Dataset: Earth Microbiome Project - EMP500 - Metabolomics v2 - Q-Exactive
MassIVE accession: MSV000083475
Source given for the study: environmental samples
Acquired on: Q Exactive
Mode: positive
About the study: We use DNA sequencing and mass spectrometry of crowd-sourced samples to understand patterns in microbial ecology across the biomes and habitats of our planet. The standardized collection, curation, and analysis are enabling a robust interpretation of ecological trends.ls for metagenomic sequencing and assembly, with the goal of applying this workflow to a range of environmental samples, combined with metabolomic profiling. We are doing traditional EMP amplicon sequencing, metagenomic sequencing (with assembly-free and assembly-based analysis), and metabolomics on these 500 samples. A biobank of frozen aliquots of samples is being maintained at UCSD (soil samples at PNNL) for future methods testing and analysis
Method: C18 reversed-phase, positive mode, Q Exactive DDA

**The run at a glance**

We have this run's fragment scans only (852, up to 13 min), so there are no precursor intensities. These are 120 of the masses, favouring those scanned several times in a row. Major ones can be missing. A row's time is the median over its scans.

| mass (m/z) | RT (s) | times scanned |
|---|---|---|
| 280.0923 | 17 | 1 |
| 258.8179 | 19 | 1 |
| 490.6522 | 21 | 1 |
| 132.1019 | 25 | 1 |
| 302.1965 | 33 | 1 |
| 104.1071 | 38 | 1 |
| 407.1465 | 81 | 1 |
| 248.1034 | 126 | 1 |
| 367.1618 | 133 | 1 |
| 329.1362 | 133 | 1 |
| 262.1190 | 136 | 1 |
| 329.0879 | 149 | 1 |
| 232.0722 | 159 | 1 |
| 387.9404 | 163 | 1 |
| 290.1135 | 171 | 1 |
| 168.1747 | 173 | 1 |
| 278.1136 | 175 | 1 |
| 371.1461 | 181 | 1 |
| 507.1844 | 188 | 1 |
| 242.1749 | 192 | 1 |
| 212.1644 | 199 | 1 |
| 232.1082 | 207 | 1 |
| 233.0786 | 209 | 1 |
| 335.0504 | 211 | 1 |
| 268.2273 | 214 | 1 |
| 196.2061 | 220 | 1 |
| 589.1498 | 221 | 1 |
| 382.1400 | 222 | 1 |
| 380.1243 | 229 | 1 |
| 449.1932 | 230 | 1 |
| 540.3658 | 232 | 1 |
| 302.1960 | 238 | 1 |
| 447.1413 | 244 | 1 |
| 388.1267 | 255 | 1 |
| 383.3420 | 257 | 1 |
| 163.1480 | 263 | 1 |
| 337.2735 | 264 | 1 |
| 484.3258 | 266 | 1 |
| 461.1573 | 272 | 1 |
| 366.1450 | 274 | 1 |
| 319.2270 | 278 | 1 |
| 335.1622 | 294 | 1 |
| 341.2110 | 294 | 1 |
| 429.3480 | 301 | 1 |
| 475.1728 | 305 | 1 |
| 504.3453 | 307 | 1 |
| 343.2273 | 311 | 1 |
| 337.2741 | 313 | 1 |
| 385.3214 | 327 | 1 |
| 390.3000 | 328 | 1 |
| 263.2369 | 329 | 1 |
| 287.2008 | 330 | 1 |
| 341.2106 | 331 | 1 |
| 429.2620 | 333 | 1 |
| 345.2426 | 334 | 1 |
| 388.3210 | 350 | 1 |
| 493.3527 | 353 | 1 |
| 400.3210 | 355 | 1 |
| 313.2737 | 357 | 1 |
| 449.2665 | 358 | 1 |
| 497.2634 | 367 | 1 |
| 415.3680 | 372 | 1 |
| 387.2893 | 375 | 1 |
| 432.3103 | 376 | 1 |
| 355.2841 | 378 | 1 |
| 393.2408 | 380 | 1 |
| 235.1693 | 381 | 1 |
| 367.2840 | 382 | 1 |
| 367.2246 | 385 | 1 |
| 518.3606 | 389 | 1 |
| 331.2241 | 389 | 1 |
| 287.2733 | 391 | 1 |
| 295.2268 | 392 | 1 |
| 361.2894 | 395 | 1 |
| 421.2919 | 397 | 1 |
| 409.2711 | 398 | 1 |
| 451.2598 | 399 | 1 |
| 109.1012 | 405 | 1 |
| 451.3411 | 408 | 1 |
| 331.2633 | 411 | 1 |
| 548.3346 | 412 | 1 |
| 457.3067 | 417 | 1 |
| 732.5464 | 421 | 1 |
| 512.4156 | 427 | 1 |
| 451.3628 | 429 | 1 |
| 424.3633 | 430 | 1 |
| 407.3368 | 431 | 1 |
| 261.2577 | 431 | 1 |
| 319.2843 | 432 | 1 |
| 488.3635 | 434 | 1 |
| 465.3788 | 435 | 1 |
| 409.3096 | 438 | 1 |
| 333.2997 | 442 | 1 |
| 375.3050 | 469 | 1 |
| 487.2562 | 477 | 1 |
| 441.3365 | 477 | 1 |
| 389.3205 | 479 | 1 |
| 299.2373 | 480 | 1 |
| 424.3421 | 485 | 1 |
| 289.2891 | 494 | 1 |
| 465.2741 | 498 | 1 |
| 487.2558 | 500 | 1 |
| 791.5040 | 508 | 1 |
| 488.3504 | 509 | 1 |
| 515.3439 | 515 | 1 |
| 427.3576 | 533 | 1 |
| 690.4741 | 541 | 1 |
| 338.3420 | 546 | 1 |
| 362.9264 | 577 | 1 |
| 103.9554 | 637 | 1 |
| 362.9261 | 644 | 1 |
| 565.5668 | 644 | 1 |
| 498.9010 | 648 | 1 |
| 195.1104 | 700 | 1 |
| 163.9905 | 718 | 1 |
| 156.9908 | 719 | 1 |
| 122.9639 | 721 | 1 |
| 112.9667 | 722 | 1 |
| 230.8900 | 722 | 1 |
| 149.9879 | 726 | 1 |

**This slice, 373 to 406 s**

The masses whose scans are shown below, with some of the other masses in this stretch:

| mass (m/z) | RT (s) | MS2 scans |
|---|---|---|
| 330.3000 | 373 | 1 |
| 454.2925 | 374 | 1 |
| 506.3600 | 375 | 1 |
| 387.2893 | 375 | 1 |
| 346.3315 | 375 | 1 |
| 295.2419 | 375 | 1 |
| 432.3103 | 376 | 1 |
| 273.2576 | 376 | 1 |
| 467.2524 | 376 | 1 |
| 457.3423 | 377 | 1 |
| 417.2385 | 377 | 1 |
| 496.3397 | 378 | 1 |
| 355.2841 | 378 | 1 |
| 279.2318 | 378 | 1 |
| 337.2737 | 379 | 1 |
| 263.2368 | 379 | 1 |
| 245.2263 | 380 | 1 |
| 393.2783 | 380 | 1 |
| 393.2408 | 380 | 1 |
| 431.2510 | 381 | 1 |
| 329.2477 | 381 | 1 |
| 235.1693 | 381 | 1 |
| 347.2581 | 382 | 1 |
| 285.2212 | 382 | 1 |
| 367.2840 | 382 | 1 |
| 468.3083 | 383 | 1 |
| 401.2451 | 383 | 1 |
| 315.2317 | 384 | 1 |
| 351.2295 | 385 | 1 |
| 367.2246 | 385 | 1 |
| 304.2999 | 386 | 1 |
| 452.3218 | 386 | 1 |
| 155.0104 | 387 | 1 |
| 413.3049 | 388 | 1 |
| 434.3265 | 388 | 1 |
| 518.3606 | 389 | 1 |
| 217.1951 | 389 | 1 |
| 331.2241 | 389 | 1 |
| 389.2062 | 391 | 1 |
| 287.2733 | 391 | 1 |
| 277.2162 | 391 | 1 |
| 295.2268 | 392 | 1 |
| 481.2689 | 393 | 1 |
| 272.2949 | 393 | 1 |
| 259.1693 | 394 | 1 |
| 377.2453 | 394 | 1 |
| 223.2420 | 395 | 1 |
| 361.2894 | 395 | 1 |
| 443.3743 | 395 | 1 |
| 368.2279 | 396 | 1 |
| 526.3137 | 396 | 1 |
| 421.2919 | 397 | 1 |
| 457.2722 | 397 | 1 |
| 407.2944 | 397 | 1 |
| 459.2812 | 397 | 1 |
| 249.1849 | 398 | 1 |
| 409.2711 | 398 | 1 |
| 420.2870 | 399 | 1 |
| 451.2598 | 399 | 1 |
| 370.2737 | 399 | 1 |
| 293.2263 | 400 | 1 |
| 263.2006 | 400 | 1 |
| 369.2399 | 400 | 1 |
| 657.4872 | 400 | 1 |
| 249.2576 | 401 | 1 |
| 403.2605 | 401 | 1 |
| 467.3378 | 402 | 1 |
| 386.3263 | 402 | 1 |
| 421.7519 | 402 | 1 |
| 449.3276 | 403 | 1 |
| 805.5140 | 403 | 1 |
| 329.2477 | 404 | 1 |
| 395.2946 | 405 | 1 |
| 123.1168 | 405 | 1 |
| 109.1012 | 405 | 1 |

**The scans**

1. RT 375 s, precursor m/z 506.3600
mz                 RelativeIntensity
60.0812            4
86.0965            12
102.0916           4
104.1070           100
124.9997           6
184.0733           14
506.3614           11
Likely the lipid LPC O-18:2 (C26H52NO6P, [M+H]+). Estimated probability 0.78.
Assigned peaks: 506.3614: C26H53NO6P+ (precursor); 184.0733: C5H15NO4P+; 124.9997: C2H6O4P+; 104.1070: C5H14NO+; 86.0965: C5H12N+

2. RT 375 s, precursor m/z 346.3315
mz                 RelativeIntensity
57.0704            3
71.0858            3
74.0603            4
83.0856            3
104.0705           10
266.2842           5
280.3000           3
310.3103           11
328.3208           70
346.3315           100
Ion C20H44NO3+, likely [M+H]+ of C20H43NO3; structure open. Estimated probability 0.99.
Assigned peaks: 346.3315: C20H44NO3+ (precursor); 328.3208: C20H42NO2+ (loss of H2O); 310.3103: C20H40NO+ (loss of 2 H2O); 280.3000: C19H38N+; 266.2842: C18H36N+; 104.0705: C4H10NO2+; 74.0603: C3H8NO+; 71.0858: C5H11+; 57.0704: C4H9+

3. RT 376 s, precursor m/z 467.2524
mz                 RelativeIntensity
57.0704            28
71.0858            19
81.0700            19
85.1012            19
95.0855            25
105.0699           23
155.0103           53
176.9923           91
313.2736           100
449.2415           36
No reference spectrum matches. Formula candidates: C23H41NaO6P+, score 0.64. If right, neutral C23H41O6P, [M+Na]+. Under C23H41NaO6P+: fragments: 449.2415 C23H39NaO5P+, 313.2736 C19H37O3+, 176.9923 C3H7NaO5P+, 105.0699 C8H9+, 95.0855 C7H11+, 85.1012 C6H13+, 81.0700 C6H9+, 71.0858 C5H11+, 57.0704 C4H9+. Neutral losses: H2O to 449.2415.

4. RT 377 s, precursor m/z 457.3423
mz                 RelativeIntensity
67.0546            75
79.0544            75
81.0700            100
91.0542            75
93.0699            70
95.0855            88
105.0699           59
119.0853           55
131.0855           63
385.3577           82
Ion formula probably C28H45N2O3+. Estimated probability 0.53.
Assigned peaks: 385.3577: C26H45N2+ (loss of C2O3); 131.0855: C10H11+; 119.0853: C9H11+; 105.0699: C8H9+; 95.0855: C7H11+; 93.0699: C7H9+; 91.0542: C7H7+; 81.0700: C6H9+; 79.0544: C6H7+; 67.0546: C5H7+

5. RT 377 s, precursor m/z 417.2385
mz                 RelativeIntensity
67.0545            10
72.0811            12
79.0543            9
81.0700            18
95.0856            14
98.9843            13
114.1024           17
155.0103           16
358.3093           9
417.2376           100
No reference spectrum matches. No formula scored well. Small ions: 114.1024 C5H12N3+, 95.0856 C7H11+, 81.0700 C6H9+, 79.0543 C6H7+, 72.0811 C4H10N+, 67.0545 C5H7+.

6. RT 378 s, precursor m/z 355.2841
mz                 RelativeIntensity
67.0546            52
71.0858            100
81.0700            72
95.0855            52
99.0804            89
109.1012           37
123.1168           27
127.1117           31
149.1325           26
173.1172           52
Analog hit: MG 18:1 | [M+H-H2O]+ | delta +15.9949 | +O. (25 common, 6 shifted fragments) Ion formula C21H39O4+. Treat the relationship as a lead only.
Assigned peaks: 149.1325: C11H17+; 127.1117: C8H15O+; 123.1168: C9H15+; 109.1012: C8H13+; 99.0804: C6H11O+; 95.0855: C7H11+; 81.0700: C6H9+; 71.0858: C5H11+; 67.0546: C5H7+

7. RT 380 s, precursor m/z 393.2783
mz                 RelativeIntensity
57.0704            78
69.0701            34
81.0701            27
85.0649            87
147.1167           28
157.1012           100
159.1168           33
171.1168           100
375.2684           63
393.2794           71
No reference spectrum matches. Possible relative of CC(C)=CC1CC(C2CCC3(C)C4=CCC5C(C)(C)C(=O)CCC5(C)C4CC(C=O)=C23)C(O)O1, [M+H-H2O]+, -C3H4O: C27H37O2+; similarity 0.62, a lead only. Formula candidates: C27H37O2+, score 0.82; C19H41N2O4S+, score 0.18. Under C27H37O2+: fragments: 375.2684 C27H35O+, 171.1168 C13H15+, 159.1168 C12H15+, 157.1012 C12H13+, 147.1167 C11H15+, 85.0649 C5H9O+, 81.0701 C6H9+, 69.0701 C5H9+, 57.0704 C4H9+. Neutral losses: H2O to 375.2684.

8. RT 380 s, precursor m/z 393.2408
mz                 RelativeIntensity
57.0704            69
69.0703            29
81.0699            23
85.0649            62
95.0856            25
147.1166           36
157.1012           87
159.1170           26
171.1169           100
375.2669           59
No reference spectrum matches. Formula candidates: C19H38O6P+, score 0.17. Small ions: 171.1169 C13H15+, 159.1170 C12H15+, 157.1012 C12H13+, 147.1166 C11H15+, 95.0856 C7H11+, 85.0649 C5H9O+, 81.0699 C6H9+, 69.0703 C5H9+, 57.0704 C4H9+.

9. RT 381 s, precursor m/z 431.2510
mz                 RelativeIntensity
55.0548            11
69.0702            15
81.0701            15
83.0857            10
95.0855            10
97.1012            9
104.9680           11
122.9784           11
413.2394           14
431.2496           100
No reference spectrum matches. No formula scored well. Neutral losses: H2O to 413.2394. Small ions: 97.1012 C7H13+, 95.0855 C7H11+, 83.0857 C6H11+, 81.0701 C6H9+, 69.0702 C5H9+, 55.0548 C4H7+.

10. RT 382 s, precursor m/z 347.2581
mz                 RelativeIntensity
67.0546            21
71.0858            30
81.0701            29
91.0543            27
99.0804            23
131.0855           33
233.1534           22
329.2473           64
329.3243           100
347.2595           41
Composition C22H35O3+; not identified further. Estimated probability 1.00.
Assigned peaks: 347.2595: C22H35O3+ (precursor); 329.2473: C22H33O2+ (loss of H2O); 233.1534: C15H21O2+; 131.0855: C10H11+; 99.0804: C6H11O+; 91.0543: C7H7+; 81.0701: C6H9+; 71.0858: C5H11+; 67.0546: C5H7+

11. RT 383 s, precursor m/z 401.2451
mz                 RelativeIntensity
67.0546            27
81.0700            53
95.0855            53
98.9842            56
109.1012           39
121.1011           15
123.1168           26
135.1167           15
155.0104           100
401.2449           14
Ion C21H38O5P+, likely [M+H]+ of C21H37O5P; structure open. Estimated probability 0.74.
Ranked candidates for C21H37O5P [M+H]+: CCC=CCC=CCC=CCCCCCCCCOCC1COP(=O)(O)O1 (in silico) (16%); something else (84%)
Assigned peaks: 401.2449: C21H38O5P+ (precursor); 155.0104: C3H8O5P+; 135.1167: C10H15+; 123.1168: C9H15+; 109.1012: C8H13+; 98.9842: H4O4P+; 95.0855: C7H11+; 81.0700: C6H9+; 67.0546: C5H7+

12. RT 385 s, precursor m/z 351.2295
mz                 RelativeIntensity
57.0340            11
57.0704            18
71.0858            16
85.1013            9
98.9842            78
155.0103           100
Composition C22H32NaO2+; not identified further. Another ion of the same compound would help confirm this. Estimated probability 0.98.
Assigned peaks: 85.1013: C6H13+; 71.0858: C5H11+; 57.0704: C4H9+; 57.0340: C3H5O+

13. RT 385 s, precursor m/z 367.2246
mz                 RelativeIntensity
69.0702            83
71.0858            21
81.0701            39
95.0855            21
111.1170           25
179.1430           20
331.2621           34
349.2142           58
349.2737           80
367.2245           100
Composition C22H32NaO3+; not identified further. Another ion of the same compound would help confirm this. Estimated probability 0.94.
Assigned peaks: 367.2245: C22H32NaO3+ (precursor); 349.2142: C22H30NaO2+ (loss of H2O); 179.1430: C12H19O+; 111.1170: C8H15+; 95.0855: C7H11+; 81.0701: C6H9+; 71.0858: C5H11+; 69.0702: C5H9+

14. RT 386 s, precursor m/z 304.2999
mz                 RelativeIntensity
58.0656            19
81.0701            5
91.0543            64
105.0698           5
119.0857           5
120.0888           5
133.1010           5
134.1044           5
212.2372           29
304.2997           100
[M]+ of C21H38N; probably Benzododecinium, CCCCCCCCCCCC[N+](C)(C)Cc1ccccc1 or a near isomer. Estimated probability 0.88. Likely class: Benzene and substituted derivatives.
Assigned peaks: 304.2997: C21H38N+ (precursor); 212.2372: C14H30N+ (loss of C7H8); 133.1010: C10H13+; 119.0857: C9H11+; 105.0698: C8H9+; 91.0543: C7H7+; 81.0701: C6H9+; 58.0656: C3H8N+

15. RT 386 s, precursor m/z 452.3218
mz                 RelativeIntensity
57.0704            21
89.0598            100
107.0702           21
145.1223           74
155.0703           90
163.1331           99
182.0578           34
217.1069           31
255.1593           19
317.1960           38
[M+NH4]+ of C22H42O8; best candidate, uncertain: Bis[2-(2-butoxyethoxy)ethyl] hexandioate, CCCCOCCOCCOC(=O)CCCCC(=O)OCCOCCOCCCC. Estimated probability 0.70.
Ranked candidates for C22H42O8 [M+NH4]+: Bis[2-(2-butoxyethoxy)ethyl] hexandioate, CCCCOCCOCCOC(=O)CCCCC(=O)OCCOCCOCCCC (70%); bis[2-(2-butoxyethoxy)ethyl] 2-propylpropanedioate, CCCCOCCOCCOC(=O)C(CCC)C(=O)OCCOCCOCCCC (3%); something else (27%)
Assigned peaks: 217.1069: C10H17O5+; 182.0578: C9H10O4+•; 163.1331: C8H19O3+; 155.0703: C8H11O3+; 145.1223: C8H17O2+; 107.0702: C4H11O3+; 89.0598: C4H9O2+; 57.0704: C4H9+

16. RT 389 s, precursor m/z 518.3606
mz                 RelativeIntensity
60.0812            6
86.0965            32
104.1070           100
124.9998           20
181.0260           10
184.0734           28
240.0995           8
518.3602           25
Tentatively the lipid LPC O-19:3 (C27H52NO6P, [M+H]+). Estimated probability 0.60.
Assigned peaks: 518.3602: C27H53NO6P+ (precursor); 240.0995: C8H19NO5P+; 184.0734: C5H15NO4P+; 181.0260: C5H10O5P+; 124.9998: C2H6O4P+; 104.1070: C5H14NO+; 86.0965: C5H12N+; 60.0812: C3H10N+

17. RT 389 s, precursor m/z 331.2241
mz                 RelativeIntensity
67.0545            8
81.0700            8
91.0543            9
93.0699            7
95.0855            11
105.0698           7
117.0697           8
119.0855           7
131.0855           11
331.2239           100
Tentatively the lipid FA 18:3;O methyl ester (C19H32O3, [M+Na]+). Another ion of the same compound would help confirm this. Estimated probability 0.56.
Assigned peaks: 331.2239: C19H32NaO3+ (precursor); 131.0855: C10H11+; 119.0855: C9H11+; 117.0697: C9H9+; 105.0698: C8H9+; 95.0855: C7H11+; 93.0699: C7H9+; 91.0543: C7H7+; 81.0700: C6H9+; 67.0545: C5H7+

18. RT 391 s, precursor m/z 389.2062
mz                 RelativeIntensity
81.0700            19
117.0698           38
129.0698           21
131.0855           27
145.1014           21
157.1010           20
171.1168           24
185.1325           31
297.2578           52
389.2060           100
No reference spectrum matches. No formula scored well. Small ions: 171.1168 C13H15+, 157.1010 C12H13+, 145.1014 C11H13+, 131.0855 C10H11+, 129.0698 C10H9+, 117.0698 C9H9+, 81.0700 C6H9+.

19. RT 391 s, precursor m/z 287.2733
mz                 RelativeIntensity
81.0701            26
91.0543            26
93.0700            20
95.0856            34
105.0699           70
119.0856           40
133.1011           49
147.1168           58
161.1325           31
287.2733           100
Composition C21H35+; not identified further. Estimated probability 0.99.
Assigned peaks: 287.2733: C21H35+ (precursor); 161.1325: C12H17+; 147.1168: C11H15+; 133.1011: C10H13+; 119.0856: C9H11+; 105.0699: C8H9+; 95.0856: C7H11+; 93.0700: C7H9+; 91.0543: C7H7+; 81.0701: C6H9+

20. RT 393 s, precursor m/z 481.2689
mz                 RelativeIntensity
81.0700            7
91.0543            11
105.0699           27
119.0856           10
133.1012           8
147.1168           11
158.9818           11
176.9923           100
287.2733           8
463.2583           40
Ion formula probably C24H43NaO6P+. Another ion of the same compound would help confirm this. Estimated probability 0.63.
Assigned peaks: 463.2583: C24H41NaO5P+ (loss of H2O); 287.2733: C21H35+; 176.9923: C3H7NaO5P+; 158.9818: C3H5NaO4P+; 147.1168: C11H15+; 133.1012: C10H13+; 119.0856: C9H11+; 105.0699: C8H9+; 91.0543: C7H7+; 81.0700: C6H9+

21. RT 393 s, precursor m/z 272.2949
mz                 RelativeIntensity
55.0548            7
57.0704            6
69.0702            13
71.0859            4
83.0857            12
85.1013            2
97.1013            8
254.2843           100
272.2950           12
Tentatively the lipid SPB 17:0;O (C17H37NO, [M+H]+). Estimated probability 0.80.
Assigned peaks: 272.2950: C17H38NO+ (precursor); 254.2843: C17H36N+ (loss of H2O); 97.1013: C7H13+; 83.0857: C6H11+; 69.0702: C5H9+; 57.0704: C4H9+; 55.0548: C4H7+

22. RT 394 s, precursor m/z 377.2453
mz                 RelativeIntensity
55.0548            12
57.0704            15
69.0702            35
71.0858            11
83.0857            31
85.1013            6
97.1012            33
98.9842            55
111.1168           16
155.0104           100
Composition C21H38KO3+; not identified further. Another ion of the same compound would help confirm this. Estimated probability 0.92.
Assigned peaks: 155.0104: C5H8KO3+; 111.1168: C8H15+; 98.9842: C2H4KO2+; 97.1012: C7H13+; 85.1013: C6H13+; 83.0857: C6H11+; 71.0858: C5H11+; 69.0702: C5H9+; 57.0704: C4H9+; 55.0548: C4H7+

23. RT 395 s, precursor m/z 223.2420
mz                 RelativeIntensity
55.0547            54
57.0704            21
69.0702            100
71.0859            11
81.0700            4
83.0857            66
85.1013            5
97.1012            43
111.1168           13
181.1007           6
Composition C16H31+; not identified further. Estimated probability 1.00.
Assigned peaks: 111.1168: C8H15+; 97.1012: C7H13+; 85.1013: C6H13+; 83.0857: C6H11+; 81.0700: C6H9+; 71.0859: C5H11+; 69.0702: C5H9+; 57.0704: C4H9+; 55.0547: C4H7+

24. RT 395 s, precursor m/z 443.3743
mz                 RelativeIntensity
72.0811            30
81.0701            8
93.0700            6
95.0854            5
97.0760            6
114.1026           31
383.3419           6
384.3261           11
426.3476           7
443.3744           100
Ion C27H47N4O+, likely [M+H]+ of C27H46N4O; structure open. Estimated probability 0.80.
Assigned peaks: 443.3744: C27H47N4O+ (precursor); 426.3476: C27H44N3O+ (loss of NH3); 384.3261: C26H42NO+ (loss of CH5N3); 383.3419: C26H43N2+ (loss of CH4N2O); 114.1026: C5H12N3+; 97.0760: C5H9N2+; 95.0854: C7H11+; 93.0700: C7H9+; 81.0701: C6H9+; 72.0811: C4H10N+

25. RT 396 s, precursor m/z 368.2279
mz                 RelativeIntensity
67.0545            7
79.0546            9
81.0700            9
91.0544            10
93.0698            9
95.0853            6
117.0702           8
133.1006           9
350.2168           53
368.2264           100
Formula only (level 4): C16H33NO8, [M+H]+.
Assigned peaks: 368.2264: C16H34NO8+ (precursor); 350.2168: C16H32NO7+ (loss of H2O); 133.1006: C10H13+; 117.0702: C9H9+; 95.0853: C7H11+; 93.0698: C7H9+; 91.0544: C7H7+; 81.0700: C6H9+; 79.0546: C6H7+; 67.0545: C5H7+

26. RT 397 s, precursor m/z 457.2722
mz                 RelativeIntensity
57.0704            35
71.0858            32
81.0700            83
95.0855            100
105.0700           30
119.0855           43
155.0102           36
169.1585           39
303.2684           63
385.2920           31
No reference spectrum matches. Formula candidates: C24H42O6P+, score 0.38. Small ions: 169.1585 C11H21O+, 119.0855 C9H11+, 105.0700 C8H9+, 95.0855 C7H11+, 81.0700 C6H9+, 71.0858 C5H11+, 57.0704 C4H9+.

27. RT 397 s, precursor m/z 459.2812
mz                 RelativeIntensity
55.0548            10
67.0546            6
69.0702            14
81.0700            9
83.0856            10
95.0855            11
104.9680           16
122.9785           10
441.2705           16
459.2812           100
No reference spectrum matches. No formula scored well. Neutral losses: H2O to 441.2705. Small ions: 95.0855 C7H11+, 83.0856 C6H11+, 81.0700 C6H9+, 69.0702 C5H9+, 67.0546 C5H7+, 55.0548 C4H7+.

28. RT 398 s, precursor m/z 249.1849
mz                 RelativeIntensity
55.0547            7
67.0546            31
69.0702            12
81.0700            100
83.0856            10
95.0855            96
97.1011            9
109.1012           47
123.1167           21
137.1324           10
Composition C16H25O2+; not identified further. This scan alone may not settle the call. Estimated probability 0.98.
Assigned peaks: 137.1324: C10H17+; 123.1167: C9H15+; 109.1012: C8H13+; 97.1011: C7H13+; 95.0855: C7H11+; 83.0856: C6H11+; 81.0700: C6H9+; 69.0702: C5H9+; 67.0546: C5H7+; 55.0547: C4H7+

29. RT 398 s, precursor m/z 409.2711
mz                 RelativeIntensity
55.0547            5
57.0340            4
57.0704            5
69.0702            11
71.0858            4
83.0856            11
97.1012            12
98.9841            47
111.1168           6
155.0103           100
Ion C20H42O6P+, likely [M+H]+ of C20H41O6P; structure open. Estimated probability 0.86.
Assigned peaks: 155.0103: C3H8O5P+; 111.1168: C8H15+; 98.9841: H4O4P+; 97.1012: C7H13+; 83.0856: C6H11+; 71.0858: C5H11+; 69.0702: C5H9+; 57.0704: C4H9+; 57.0340: C3H5O+; 55.0547: C4H7+

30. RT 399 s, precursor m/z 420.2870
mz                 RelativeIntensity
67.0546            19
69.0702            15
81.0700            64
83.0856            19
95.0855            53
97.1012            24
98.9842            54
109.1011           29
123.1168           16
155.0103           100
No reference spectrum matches. Formula candidates: C21H43NO5P+, score 0.25. Small ions: 123.1168 C9H15+, 109.1011 C8H13+, 97.1012 C7H13+, 95.0855 C7H11+, 83.0856 C6H11+, 81.0700 C6H9+, 69.0702 C5H9+, 67.0546 C5H7+.

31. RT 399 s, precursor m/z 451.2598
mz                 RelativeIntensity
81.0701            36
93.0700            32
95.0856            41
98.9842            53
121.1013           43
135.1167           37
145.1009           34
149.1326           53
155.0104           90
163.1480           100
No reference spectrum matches. No formula scored well. Small ions: 163.1480 C12H19+, 149.1326 C11H17+, 145.1009 C11H13+, 135.1167 C10H15+, 95.0856 C7H11+, 93.0700 C7H9+, 81.0701 C6H9+.

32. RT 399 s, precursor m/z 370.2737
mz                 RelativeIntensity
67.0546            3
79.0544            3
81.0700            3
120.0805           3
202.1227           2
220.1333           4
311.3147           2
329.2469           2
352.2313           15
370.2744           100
Ion formula probably C24H36NO2+. Another ion of the same compound would help confirm this. Estimated probability 0.75.
Assigned peaks: 370.2744: C24H36NO2+ (precursor); 329.2469: C22H33O2+ (loss of C2H3N); 220.1333: C13H18NO2+; 202.1227: C13H16NO+; 120.0805: C8H10N+; 81.0700: C6H9+; 79.0544: C6H7+; 67.0546: C5H7+

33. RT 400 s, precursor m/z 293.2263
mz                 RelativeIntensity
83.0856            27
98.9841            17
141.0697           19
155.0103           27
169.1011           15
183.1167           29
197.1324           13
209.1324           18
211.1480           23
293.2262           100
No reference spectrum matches. No formula scored well. Small ions: 169.1011 C13H13+, 141.0697 C11H9+, 83.0856 C6H11+.

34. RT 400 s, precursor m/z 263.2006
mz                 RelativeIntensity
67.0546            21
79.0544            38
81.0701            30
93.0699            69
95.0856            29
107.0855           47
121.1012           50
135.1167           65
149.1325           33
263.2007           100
Tentatively the lipid FA 17:3;O (C17H28O3, [M+H-H2O]+). Estimated probability 0.56.
Assigned peaks: 263.2007: C17H27O2+ (precursor); 149.1325: C11H17+; 135.1167: C10H15+; 107.0855: C8H11+; 95.0856: C7H11+; 93.0699: C7H9+; 81.0701: C6H9+; 79.0544: C6H7+; 67.0546: C5H7+

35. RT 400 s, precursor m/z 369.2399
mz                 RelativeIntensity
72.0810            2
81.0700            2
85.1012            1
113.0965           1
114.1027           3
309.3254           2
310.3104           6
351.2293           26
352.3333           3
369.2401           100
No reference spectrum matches. Formula candidates: C20H29N6O+, score 0.85; C22H34NaO3+, score 0.10. If right, neutral C20H28N6O, [M+H]+. Under C20H29N6O+: peaks explained: 351.2293 C20H27N6+, 114.1027 C5H12N3+, 113.0965 C7H13O+, 85.1012 C6H13+, 81.0700 C6H9+, 72.0810 C4H10N+. Neutral losses: H2O to 351.2293.

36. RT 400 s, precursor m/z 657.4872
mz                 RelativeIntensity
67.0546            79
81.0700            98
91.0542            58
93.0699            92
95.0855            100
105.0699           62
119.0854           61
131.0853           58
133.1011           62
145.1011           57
Ion formula probably C44H65O4+. Estimated probability 0.82.
Assigned peaks: 145.1011: C11H13+; 133.1011: C10H13+; 131.0853: C10H11+; 119.0854: C9H11+; 105.0699: C8H9+; 95.0855: C7H11+; 93.0699: C7H9+; 91.0542: C7H7+; 81.0700: C6H9+; 67.0546: C5H7+

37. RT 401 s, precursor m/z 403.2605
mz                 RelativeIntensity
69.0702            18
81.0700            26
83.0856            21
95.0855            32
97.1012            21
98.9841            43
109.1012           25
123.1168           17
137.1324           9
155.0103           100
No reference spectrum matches. Formula candidates: C21H40O5P+, score 0.22. Small ions: 137.1324 C10H17+, 123.1168 C9H15+, 109.1012 C8H13+, 97.1012 C7H13+, 95.0855 C7H11+, 83.0856 C6H11+, 81.0700 C6H9+, 69.0702 C5H9+.

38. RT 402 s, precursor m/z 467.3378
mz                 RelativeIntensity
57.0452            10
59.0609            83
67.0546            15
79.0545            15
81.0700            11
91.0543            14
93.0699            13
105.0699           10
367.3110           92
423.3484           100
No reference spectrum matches. Formula candidates: C28H43N4O2+, score 0.39. Neutral losses: CO2 to 423.3484. Small ions: 105.0699 C8H9+, 93.0699 C7H9+, 91.0543 C7H7+, 81.0700 C6H9+, 79.0545 C6H7+, 67.0546 C5H7+, 59.0609 C2H7N2+, 57.0452 C2H5N2+.

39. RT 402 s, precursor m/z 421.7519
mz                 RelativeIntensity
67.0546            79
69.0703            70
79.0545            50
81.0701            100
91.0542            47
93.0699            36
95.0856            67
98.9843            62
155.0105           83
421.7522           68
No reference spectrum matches. No formula scored well. Small ions: 95.0856 C7H11+, 93.0699 C7H9+, 91.0542 C7H7+, 81.0701 C6H9+, 79.0545 C6H7+, 69.0703 C5H9+, 67.0546 C5H7+.

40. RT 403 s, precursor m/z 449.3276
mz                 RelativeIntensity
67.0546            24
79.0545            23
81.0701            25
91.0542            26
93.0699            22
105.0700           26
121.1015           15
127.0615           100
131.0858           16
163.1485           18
Ion formula probably C27H45O5+. This scan alone may not settle the call. Estimated probability 0.69.
Assigned peaks: 163.1485: C12H19+; 131.0858: C10H11+; 105.0700: C8H9+; 93.0699: C7H9+; 91.0542: C7H7+; 81.0701: C6H9+; 79.0545: C6H7+; 67.0546: C5H7+

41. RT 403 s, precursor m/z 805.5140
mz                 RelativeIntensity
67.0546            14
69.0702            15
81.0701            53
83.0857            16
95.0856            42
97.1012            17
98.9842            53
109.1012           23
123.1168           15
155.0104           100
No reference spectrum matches. No formula scored well. Small ions: 123.1168 C9H15+, 109.1012 C8H13+, 97.1012 C7H13+, 95.0856 C7H11+, 83.0857 C6H11+, 81.0701 C6H9+, 69.0702 C5H9+, 67.0546 C5H7+.

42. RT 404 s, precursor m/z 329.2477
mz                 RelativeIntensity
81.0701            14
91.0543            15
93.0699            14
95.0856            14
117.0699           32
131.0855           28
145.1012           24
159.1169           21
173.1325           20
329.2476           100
Likely the lipid FA 22:5;O (C22H34O3, [M+H-H2O]+). Estimated probability 0.84.
Assigned peaks: 329.2476: C22H33O2+ (precursor); 173.1325: C13H17+; 159.1169: C12H15+; 145.1012: C11H13+; 131.0855: C10H11+; 117.0699: C9H9+; 95.0856: C7H11+; 93.0699: C7H9+; 91.0543: C7H7+; 81.0701: C6H9+

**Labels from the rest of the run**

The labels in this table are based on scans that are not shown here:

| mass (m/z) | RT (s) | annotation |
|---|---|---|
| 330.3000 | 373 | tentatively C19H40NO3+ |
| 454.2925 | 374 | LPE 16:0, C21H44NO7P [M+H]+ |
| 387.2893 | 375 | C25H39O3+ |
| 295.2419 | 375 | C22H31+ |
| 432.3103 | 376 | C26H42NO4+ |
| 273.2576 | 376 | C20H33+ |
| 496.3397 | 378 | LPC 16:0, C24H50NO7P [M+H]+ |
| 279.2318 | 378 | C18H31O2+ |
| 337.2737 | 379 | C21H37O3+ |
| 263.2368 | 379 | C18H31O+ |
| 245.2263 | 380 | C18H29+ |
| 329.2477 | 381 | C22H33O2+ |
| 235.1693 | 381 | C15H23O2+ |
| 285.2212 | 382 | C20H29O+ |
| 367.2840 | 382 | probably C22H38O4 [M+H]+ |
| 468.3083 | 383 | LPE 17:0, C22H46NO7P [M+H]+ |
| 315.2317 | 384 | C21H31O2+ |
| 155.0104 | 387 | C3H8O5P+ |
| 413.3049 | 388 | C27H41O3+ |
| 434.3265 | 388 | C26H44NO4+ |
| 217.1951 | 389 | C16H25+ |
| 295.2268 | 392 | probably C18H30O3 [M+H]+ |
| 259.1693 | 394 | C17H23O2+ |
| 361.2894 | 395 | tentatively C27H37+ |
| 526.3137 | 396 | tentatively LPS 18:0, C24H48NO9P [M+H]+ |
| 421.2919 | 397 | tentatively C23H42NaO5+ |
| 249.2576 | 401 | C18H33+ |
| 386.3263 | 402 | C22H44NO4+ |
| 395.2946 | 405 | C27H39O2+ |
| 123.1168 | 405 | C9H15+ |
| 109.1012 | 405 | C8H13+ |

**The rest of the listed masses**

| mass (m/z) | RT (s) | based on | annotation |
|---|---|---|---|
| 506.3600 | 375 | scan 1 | likely LPC O-18:2, C26H52NO6P [M+H]+ |
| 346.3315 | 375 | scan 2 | probably C20H43NO3 [M+H]+ |
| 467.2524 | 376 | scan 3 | unlabelled |
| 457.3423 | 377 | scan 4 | tentatively C28H45N2O3+ |
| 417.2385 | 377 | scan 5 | unlabelled |
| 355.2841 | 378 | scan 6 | C21H39O4+ |
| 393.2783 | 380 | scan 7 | unlabelled |
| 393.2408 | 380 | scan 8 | unlabelled |
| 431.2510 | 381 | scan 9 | unlabelled |
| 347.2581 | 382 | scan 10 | C22H35O3+ |
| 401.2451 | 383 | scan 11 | probably C21H37O5P [M+H]+ |
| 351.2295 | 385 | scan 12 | probably C22H32NaO2+ |
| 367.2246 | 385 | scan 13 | probably C22H32NaO3+ |
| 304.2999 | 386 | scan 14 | likely Benzododecinium or an isomer, C21H38N [M]+, usually a lab contaminant |
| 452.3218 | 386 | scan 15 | tentatively Bis[2-(2-butoxyethoxy)ethyl] hexandioate, C22H42O8 [M+NH4]+, usually a lab contaminant |
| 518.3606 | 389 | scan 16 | tentatively LPC O-19:3, C27H52NO6P [M+H]+ |
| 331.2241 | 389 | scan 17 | tentatively FA 18:3;O methyl ester, C19H32O3 [M+Na]+ |
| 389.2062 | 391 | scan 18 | unlabelled |
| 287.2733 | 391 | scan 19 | C21H35+ |
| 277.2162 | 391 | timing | probably [M+H-H2O]+ of the molecule that gives 295.2268 (C18H30O3) |
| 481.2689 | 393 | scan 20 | tentatively C24H43NaO6P+ |
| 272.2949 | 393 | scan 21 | tentatively SPB 17:0;O, C17H37NO [M+H]+ |
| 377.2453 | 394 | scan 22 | probably C21H38KO3+ |
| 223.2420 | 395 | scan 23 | C16H31+ |
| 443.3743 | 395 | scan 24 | probably C27H46N4O [M+H]+ |
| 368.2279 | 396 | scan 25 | probably C16H33NO8 [M+H]+ |
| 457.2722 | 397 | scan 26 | unlabelled |
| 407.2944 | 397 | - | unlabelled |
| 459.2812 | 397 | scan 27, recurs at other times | unlabelled (perhaps background, or a peak's tail) |
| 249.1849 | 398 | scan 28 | probably C16H25O2+ |
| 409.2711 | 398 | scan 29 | probably C20H41O6P [M+H]+ |
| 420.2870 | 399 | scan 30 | unlabelled |
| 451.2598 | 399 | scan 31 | unlabelled |
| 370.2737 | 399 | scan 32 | tentatively C24H36NO2+ |
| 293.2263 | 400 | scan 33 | unlabelled |
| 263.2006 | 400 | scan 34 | tentatively FA 17:3;O, C17H28O3 [M+H-H2O]+ |
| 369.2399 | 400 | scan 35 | unlabelled |
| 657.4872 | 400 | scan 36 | tentatively C44H65O4+ |
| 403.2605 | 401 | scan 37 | unlabelled |
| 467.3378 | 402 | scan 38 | unlabelled |
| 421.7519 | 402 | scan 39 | unlabelled |
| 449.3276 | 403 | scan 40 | tentatively C27H45O5+ |
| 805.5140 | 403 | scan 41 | unlabelled |
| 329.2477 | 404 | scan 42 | likely FA 22:5;O, C22H34O3 [M+H-H2O]+ |

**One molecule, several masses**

- At 392 s, 2 masses probably come from one molecule, C18H30O3: 295.2268 [M+H]+ and 277.2162 [M+H-H2O]+.